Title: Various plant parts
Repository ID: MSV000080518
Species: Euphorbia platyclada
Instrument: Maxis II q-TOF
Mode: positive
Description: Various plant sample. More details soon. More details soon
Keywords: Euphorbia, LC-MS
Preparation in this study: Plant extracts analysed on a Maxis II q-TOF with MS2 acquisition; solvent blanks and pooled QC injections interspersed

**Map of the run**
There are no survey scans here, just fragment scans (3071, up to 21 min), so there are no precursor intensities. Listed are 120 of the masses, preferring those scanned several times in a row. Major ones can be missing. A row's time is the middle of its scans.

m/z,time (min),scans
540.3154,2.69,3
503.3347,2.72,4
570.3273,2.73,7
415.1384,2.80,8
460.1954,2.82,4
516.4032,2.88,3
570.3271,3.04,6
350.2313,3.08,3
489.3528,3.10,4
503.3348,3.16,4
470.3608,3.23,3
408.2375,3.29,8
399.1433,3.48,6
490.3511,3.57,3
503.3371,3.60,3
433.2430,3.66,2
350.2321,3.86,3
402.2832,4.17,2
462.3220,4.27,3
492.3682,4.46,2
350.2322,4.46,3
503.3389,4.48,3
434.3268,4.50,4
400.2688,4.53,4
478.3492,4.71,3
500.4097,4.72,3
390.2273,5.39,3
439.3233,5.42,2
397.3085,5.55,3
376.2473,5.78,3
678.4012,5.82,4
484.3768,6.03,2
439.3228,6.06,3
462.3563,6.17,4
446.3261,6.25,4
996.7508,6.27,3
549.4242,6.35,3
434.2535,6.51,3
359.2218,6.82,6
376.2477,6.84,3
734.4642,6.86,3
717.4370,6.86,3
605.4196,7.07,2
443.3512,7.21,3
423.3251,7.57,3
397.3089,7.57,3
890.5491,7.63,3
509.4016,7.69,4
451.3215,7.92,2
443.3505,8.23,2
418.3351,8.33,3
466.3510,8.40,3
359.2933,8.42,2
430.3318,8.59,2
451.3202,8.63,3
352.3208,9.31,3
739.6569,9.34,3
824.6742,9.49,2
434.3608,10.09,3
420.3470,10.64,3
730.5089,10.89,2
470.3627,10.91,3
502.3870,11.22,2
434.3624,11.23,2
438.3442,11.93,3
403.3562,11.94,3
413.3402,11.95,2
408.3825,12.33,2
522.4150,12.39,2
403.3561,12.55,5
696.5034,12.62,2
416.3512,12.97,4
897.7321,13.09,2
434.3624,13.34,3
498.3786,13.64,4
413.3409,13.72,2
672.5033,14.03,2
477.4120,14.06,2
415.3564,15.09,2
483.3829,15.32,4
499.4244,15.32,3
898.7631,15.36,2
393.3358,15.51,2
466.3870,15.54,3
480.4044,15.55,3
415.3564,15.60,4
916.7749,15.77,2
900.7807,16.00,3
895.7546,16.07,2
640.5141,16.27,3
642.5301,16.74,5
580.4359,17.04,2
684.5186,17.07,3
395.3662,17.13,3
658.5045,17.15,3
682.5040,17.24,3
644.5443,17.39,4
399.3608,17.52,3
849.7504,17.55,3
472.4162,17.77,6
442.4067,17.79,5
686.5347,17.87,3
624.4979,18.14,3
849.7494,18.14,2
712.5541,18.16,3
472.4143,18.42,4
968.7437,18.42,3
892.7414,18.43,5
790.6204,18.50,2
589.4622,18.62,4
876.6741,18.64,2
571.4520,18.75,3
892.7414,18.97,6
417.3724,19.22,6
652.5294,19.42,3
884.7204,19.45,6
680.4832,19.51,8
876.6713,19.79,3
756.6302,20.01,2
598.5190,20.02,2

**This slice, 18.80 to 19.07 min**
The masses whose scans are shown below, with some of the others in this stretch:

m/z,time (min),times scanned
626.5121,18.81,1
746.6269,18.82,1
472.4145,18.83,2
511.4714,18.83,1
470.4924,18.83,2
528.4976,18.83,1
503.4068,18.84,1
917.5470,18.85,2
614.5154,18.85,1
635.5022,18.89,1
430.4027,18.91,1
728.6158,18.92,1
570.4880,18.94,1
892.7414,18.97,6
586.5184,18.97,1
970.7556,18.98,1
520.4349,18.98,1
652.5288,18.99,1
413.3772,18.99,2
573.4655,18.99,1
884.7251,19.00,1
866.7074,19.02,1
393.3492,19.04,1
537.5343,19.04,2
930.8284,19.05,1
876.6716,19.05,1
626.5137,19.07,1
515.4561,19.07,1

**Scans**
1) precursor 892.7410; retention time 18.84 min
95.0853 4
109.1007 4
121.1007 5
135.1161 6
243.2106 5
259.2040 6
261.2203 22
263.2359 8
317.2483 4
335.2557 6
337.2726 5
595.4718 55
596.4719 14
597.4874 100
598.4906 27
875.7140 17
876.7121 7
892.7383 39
Level 3: TG 54:8 | C57H94O6 | [M+NH4]+. Sum composition; the individual chains are not resolved.
Annotated peaks: m/z 892.7383 C57H98NO6+ precursor | m/z 876.7121 C56H94NO6+ | m/z 875.7140 C57H95O6+ | m/z 597.4874 C39H65O4+ | m/z 596.4719 C38H62NO4+ | m/z 595.4718 C39H63O4+ | m/z 337.2726 C21H37O3+ | m/z 335.2557 C21H35O3+ | m/z 317.2483 C21H33O2+ | m/z 263.2359 C18H31O+ | m/z 261.2203 C18H29O+ | m/z 259.2040 C18H27O+ | m/z 243.2106 C18H27+ | m/z 135.1161 C10H15+ | m/z 109.1007 C8H13+ | m/z 95.0853 C7H11+

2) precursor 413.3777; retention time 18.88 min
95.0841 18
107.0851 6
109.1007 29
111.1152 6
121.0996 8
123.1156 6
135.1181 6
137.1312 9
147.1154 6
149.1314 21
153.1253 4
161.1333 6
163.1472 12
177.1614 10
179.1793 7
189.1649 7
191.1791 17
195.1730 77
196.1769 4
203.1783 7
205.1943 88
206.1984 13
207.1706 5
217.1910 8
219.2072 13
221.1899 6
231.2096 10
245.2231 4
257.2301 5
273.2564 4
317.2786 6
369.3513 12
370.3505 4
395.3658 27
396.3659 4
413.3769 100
The ion is C29H49O+. (p = 1.00).
Annotated peaks: m/z 413.3769 C29H49O+ precursor | m/z 395.3658 C29H47+ | m/z 369.3513 C27H45+ | m/z 273.2564 C20H33+ | m/z 245.2231 C18H29+ | m/z 231.2096 C17H27+ | m/z 221.1899 C15H25O+ | m/z 195.1730 C13H23O+ | m/z 179.1793 C13H23+ | m/z 163.1472 C12H19+ | m/z 153.1253 C10H17O+ | m/z 147.1154 C11H15+ | m/z 135.1181 C10H15+ | m/z 123.1156 C9H15+ | m/z 111.1152 C8H15+ | m/z 109.1007 C8H13+ | m/z 107.0851 C8H11+ | m/z 95.0841 C7H11+

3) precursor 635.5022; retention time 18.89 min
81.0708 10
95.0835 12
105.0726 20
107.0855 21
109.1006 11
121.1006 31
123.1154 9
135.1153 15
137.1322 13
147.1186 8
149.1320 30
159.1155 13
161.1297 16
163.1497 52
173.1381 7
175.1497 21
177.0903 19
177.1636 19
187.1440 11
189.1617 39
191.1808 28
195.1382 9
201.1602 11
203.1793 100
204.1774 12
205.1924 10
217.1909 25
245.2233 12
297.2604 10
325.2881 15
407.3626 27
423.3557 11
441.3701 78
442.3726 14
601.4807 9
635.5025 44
Candidate ion formulas, none certain: C34H71N2O6S+ 0.11; C37H67N2O6+ 0.08. Low-mass fragments fit 163.1497 C12H19+, 81.0708 C6H9+.

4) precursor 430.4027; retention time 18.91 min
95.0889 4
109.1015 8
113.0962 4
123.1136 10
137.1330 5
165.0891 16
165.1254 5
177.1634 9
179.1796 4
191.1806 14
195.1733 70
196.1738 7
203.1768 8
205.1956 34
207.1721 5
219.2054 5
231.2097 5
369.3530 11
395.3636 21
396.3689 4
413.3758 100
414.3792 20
Ion formula probably C29H52NO+. (p = 0.57).
Annotated peaks: m/z 413.3758 C29H49O+ | m/z 395.3636 C29H47+ | m/z 369.3530 C27H45+ | m/z 231.2097 C17H27+ | m/z 207.1721 C14H23O+ | m/z 195.1733 C13H23O+ | m/z 179.1796 C13H23+ | m/z 165.1254 C11H17O+ | m/z 113.0962 C7H13O+ | m/z 109.1015 C8H13+

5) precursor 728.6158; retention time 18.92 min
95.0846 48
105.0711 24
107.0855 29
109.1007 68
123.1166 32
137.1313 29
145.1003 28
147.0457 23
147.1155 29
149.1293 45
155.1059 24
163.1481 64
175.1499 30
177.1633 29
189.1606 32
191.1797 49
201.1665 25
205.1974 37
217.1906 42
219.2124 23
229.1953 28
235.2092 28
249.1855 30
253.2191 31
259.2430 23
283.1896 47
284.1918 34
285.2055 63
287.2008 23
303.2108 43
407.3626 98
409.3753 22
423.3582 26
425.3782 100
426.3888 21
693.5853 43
Ion formula probably C46H82NO5+. (p = 0.59).
Annotated peaks: m/z 693.5853 C46H77O4+ | m/z 426.3888 C26H52NO3+ | m/z 425.3782 C30H49O+ | m/z 423.3582 C30H47O+ | m/z 407.3626 C30H47+ | m/z 303.2108 C23H27+ | m/z 287.2008 C19H27O2+ | m/z 285.2055 C16H29O4+ | m/z 283.1896 C16H27O4+ | m/z 259.2430 C19H31+ | m/z 249.1855 C16H25O2+ | m/z 229.1953 C17H25+ | m/z 219.2124 C16H27+ | m/z 163.1481 C12H19+ | m/z 155.1059 C9H15O2+ | m/z 147.1155 C11H15+ | m/z 145.1003 C11H13+ | m/z 123.1166 C9H15+ | m/z 109.1007 C8H13+ | m/z 107.0855 C8H11+ | m/z 105.0711 C8H9+ | m/z 95.0846 C7H11+

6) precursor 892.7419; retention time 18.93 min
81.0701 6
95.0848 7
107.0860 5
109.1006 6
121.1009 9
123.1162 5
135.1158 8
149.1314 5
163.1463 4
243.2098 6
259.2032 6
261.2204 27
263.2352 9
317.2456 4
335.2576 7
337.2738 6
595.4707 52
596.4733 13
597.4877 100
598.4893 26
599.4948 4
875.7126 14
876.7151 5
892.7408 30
Level 3: TG 54:8 | C57H94O6 | [M+NH4]+.
Annotated peaks: m/z 892.7408 C57H98NO6+ precursor | m/z 875.7126 C57H95O6+ | m/z 597.4877 C39H65O4+ | m/z 595.4707 C39H63O4+ | m/z 337.2738 C21H37O3+ | m/z 335.2576 C21H35O3+ | m/z 317.2456 C21H33O2+ | m/z 263.2352 C18H31O+ | m/z 261.2204 C18H29O+ | m/z 259.2032 C18H27O+ | m/z 243.2098 C18H27+ | m/z 163.1463 C12H19+ | m/z 135.1158 C10H15+ | m/z 123.1162 C9H15+ | m/z 109.1006 C8H13+ | m/z 107.0860 C8H11+ | m/z 95.0848 C7H11+ | m/z 81.0701 C6H9+

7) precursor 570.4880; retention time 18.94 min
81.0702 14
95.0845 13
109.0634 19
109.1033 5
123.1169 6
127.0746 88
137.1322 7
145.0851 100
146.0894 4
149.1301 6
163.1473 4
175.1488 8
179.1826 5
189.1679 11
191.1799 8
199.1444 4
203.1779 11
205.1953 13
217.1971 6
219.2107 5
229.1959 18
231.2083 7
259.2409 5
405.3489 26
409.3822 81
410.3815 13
Ion formula probably C37H64NO3+. (p = 0.53).
Annotated peaks: m/z 410.3815 C29H48N+ | m/z 409.3822 C30H49+ | m/z 259.2409 C19H31+ | m/z 231.2083 C17H27+ | m/z 229.1959 C17H25+ | m/z 219.2107 C16H27+ | m/z 175.1488 C13H19+ | m/z 163.1473 C12H19+ | m/z 145.0851 C7H13O3+ | m/z 127.0746 C7H11O2+ | m/z 123.1169 C9H15+ | m/z 109.0634 C7H9O+ | m/z 95.0845 C7H11+ | m/z 81.0702 C6H9+

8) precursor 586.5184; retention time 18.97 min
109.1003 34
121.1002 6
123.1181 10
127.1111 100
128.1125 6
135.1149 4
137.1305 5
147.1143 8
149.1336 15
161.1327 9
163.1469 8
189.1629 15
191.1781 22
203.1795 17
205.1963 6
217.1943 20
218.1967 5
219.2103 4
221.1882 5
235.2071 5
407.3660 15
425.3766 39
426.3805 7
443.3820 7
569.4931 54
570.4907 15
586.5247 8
Ion formula probably C38H68NO3+. (p = 0.59).
Annotated peaks: m/z 586.5247 C38H68NO3+ precursor | m/z 570.4907 C37H64NO3+ | m/z 569.4931 C38H65O3+ | m/z 425.3766 C30H49O+ | m/z 235.2071 C16H27O+ | m/z 221.1882 C15H25O+ | m/z 219.2103 C16H27+ | m/z 163.1469 C12H19+ | m/z 135.1149 C10H15+ | m/z 127.1111 C8H15O+ | m/z 123.1181 C9H15+ | m/z 109.1003 C8H13+

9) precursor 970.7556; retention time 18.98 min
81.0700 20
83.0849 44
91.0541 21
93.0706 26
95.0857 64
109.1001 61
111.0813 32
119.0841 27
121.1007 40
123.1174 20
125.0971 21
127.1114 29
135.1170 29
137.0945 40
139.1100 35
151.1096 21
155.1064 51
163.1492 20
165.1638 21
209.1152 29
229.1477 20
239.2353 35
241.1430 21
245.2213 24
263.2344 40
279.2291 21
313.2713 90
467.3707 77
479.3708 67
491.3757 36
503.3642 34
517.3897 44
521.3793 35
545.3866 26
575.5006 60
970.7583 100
Low-mass fragments fit 163.1492 C12H19+, 123.1174 C9H15+, 93.0706 C7H9+, 83.0849 C6H11+.

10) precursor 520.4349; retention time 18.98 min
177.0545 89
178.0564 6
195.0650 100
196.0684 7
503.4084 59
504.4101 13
[M+NH4]+ of C32H54O4; a weak lead is Docosyl trans-ferulate, CCCCCCCCCCCCCCCCCCCCCCOC(=O)C=Cc1ccc(O)c(OC)c1 or something close to it. (p = 0.65).
Annotated peaks: m/z 503.4084 C32H55O4+ | m/z 195.0650 C10H11O4+ | m/z 177.0545 C10H9O3+

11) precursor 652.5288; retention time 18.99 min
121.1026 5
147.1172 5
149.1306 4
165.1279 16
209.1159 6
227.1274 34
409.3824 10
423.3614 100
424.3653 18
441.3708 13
Ion C42H70NO4+, likely [M+NH4]+ of C42H66O4; structure open. (p = 0.83).
Annotated peaks: m/z 441.3708 C30H49O2+ | m/z 423.3614 C30H47O+ | m/z 409.3824 C30H49+ | m/z 227.1274 C12H19O4+ | m/z 209.1159 C12H17O3+ | m/z 165.1279 C11H17O+ | m/z 147.1172 C11H15+

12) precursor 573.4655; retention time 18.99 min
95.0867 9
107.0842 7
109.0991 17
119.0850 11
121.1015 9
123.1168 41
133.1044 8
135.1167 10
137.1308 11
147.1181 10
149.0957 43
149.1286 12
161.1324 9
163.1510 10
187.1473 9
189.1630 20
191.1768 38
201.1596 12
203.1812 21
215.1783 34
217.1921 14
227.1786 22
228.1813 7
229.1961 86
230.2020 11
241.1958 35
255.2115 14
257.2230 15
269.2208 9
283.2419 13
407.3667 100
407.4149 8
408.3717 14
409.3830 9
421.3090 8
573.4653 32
The ion is C40H61O2+. (p = 0.91).
Annotated peaks: m/z 573.4653 C40H61O2+ precursor | m/z 421.3090 C29H41O2+ | m/z 409.3830 C30H49+ | m/z 407.3667 C30H47+ | m/z 283.2419 C21H31+ | m/z 257.2230 C19H29+ | m/z 255.2115 C19H27+ | m/z 241.1958 C18H25+ | m/z 229.1961 C17H25+ | m/z 227.1786 C17H23+ | m/z 215.1783 C16H23+ | m/z 187.1473 C14H19+ | m/z 149.0957 C10H13O+ | m/z 147.1181 C11H15+ | m/z 135.1167 C10H15+ | m/z 123.1168 C9H15+ | m/z 119.0850 C9H11+ | m/z 109.0991 C8H13+ | m/z 107.0842 C8H11+ | m/z 95.0867 C7H11+

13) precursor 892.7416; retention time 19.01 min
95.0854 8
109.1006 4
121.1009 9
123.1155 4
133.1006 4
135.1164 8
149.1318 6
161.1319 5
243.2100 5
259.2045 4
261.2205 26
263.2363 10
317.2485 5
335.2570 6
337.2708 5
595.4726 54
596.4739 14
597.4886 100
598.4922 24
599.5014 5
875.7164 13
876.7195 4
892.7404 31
triacylglycerol; TG 54:8; C57H94O6; [M+NH4]+.
Annotated peaks: m/z 892.7404 C57H98NO6+ precursor | m/z 875.7164 C57H95O6+ | m/z 599.5014 C39H67O4+ | m/z 597.4886 C39H65O4+ | m/z 595.4726 C39H63O4+ | m/z 337.2708 C21H37O3+ | m/z 335.2570 C21H35O3+ | m/z 317.2485 C21H33O2+ | m/z 263.2363 C18H31O+ | m/z 261.2205 C18H29O+ | m/z 259.2045 C18H27O+ | m/z 243.2100 C18H27+ | m/z 135.1164 C10H15+ | m/z 123.1155 C9H15+ | m/z 109.1006 C8H13+ | m/z 95.0854 C7H11+

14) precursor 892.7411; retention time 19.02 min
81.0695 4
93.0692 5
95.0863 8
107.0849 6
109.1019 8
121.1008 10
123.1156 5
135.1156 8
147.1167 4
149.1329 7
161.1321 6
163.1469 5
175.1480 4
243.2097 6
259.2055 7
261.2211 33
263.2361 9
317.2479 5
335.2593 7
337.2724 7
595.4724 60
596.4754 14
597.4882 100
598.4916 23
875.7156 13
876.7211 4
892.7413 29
[M+NH4]+ of TG 54:8, C57H94O6 (rule-based lipid annotation).
Annotated peaks: m/z 892.7413 C57H98NO6+ precursor | m/z 875.7156 C57H95O6+ | m/z 597.4882 C39H65O4+ | m/z 595.4724 C39H63O4+ | m/z 337.2724 C21H37O3+ | m/z 335.2593 C21H35O3+ | m/z 317.2479 C21H33O2+ | m/z 263.2361 C18H31O+ | m/z 261.2211 C18H29O+ | m/z 259.2055 C18H27O+ | m/z 243.2097 C18H27+ | m/z 175.1480 C13H19+ | m/z 163.1469 C12H19+ | m/z 147.1167 C11H15+ | m/z 135.1156 C10H15+ | m/z 123.1156 C9H15+ | m/z 109.1019 C8H13+ | m/z 107.0849 C8H11+ | m/z 95.0863 C7H11+ | m/z 93.0692 C7H9+ | m/z 81.0695 C6H9+

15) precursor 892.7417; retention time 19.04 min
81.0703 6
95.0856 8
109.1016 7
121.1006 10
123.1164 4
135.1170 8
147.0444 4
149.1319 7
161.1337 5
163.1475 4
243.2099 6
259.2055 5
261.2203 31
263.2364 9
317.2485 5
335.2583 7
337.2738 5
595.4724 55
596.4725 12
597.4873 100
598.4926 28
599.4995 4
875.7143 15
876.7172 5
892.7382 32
triacylglycerol; TG 54:8; C57H94O6; [M+NH4]+.
Annotated peaks: m/z 892.7382 C57H98NO6+ precursor | m/z 875.7143 C57H95O6+ | m/z 599.4995 C39H67O4+ | m/z 597.4873 C39H65O4+ | m/z 596.4725 C38H62NO4+ | m/z 595.4724 C39H63O4+ | m/z 337.2738 C21H37O3+ | m/z 335.2583 C21H35O3+ | m/z 317.2485 C21H33O2+ | m/z 263.2364 C18H31O+ | m/z 261.2203 C18H29O+ | m/z 259.2055 C18H27O+ | m/z 243.2099 C18H27+ | m/z 163.1475 C12H19+ | m/z 147.0444 C9H7O2+ | m/z 135.1170 C10H15+ | m/z 123.1164 C9H15+ | m/z 109.1016 C8H13+ | m/z 95.0856 C7H11+ | m/z 81.0703 C6H9+

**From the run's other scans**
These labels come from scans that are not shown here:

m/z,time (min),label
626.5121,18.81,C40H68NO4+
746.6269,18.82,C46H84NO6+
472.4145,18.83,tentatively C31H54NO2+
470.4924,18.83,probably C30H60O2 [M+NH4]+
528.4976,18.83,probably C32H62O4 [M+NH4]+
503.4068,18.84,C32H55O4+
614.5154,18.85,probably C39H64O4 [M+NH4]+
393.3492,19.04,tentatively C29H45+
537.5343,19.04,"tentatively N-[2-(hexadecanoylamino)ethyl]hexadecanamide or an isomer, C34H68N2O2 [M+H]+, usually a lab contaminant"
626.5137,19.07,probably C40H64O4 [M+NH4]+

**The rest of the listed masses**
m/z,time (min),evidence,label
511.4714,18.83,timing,probably [M+H]+ of the molecule that gives 528.4976 (C32H62O4)
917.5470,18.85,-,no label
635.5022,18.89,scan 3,no label
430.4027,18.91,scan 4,tentatively C29H52NO+
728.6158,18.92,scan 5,tentatively C46H82NO5+
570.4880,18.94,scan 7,tentatively C37H64NO3+
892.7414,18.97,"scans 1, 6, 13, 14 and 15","TG 54:8, C57H94O6 [M+NH4]+"
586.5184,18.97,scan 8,tentatively C38H68NO3+
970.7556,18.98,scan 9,no label
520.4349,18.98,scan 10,"tentatively Docosyl trans-ferulate or an isomer, C32H54O4 [M+NH4]+"
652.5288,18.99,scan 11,probably C42H66O4 [M+NH4]+
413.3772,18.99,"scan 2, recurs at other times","C29H49O+ (perhaps background, or a peak's tail)"
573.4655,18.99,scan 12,C40H61O2+
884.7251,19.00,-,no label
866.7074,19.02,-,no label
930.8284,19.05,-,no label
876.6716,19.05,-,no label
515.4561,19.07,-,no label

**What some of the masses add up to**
- At 18.83 min, 2 masses probably come from one molecule, C32H62O4: 528.4976 [M+NH4]+ and 511.4714 [M+H]+.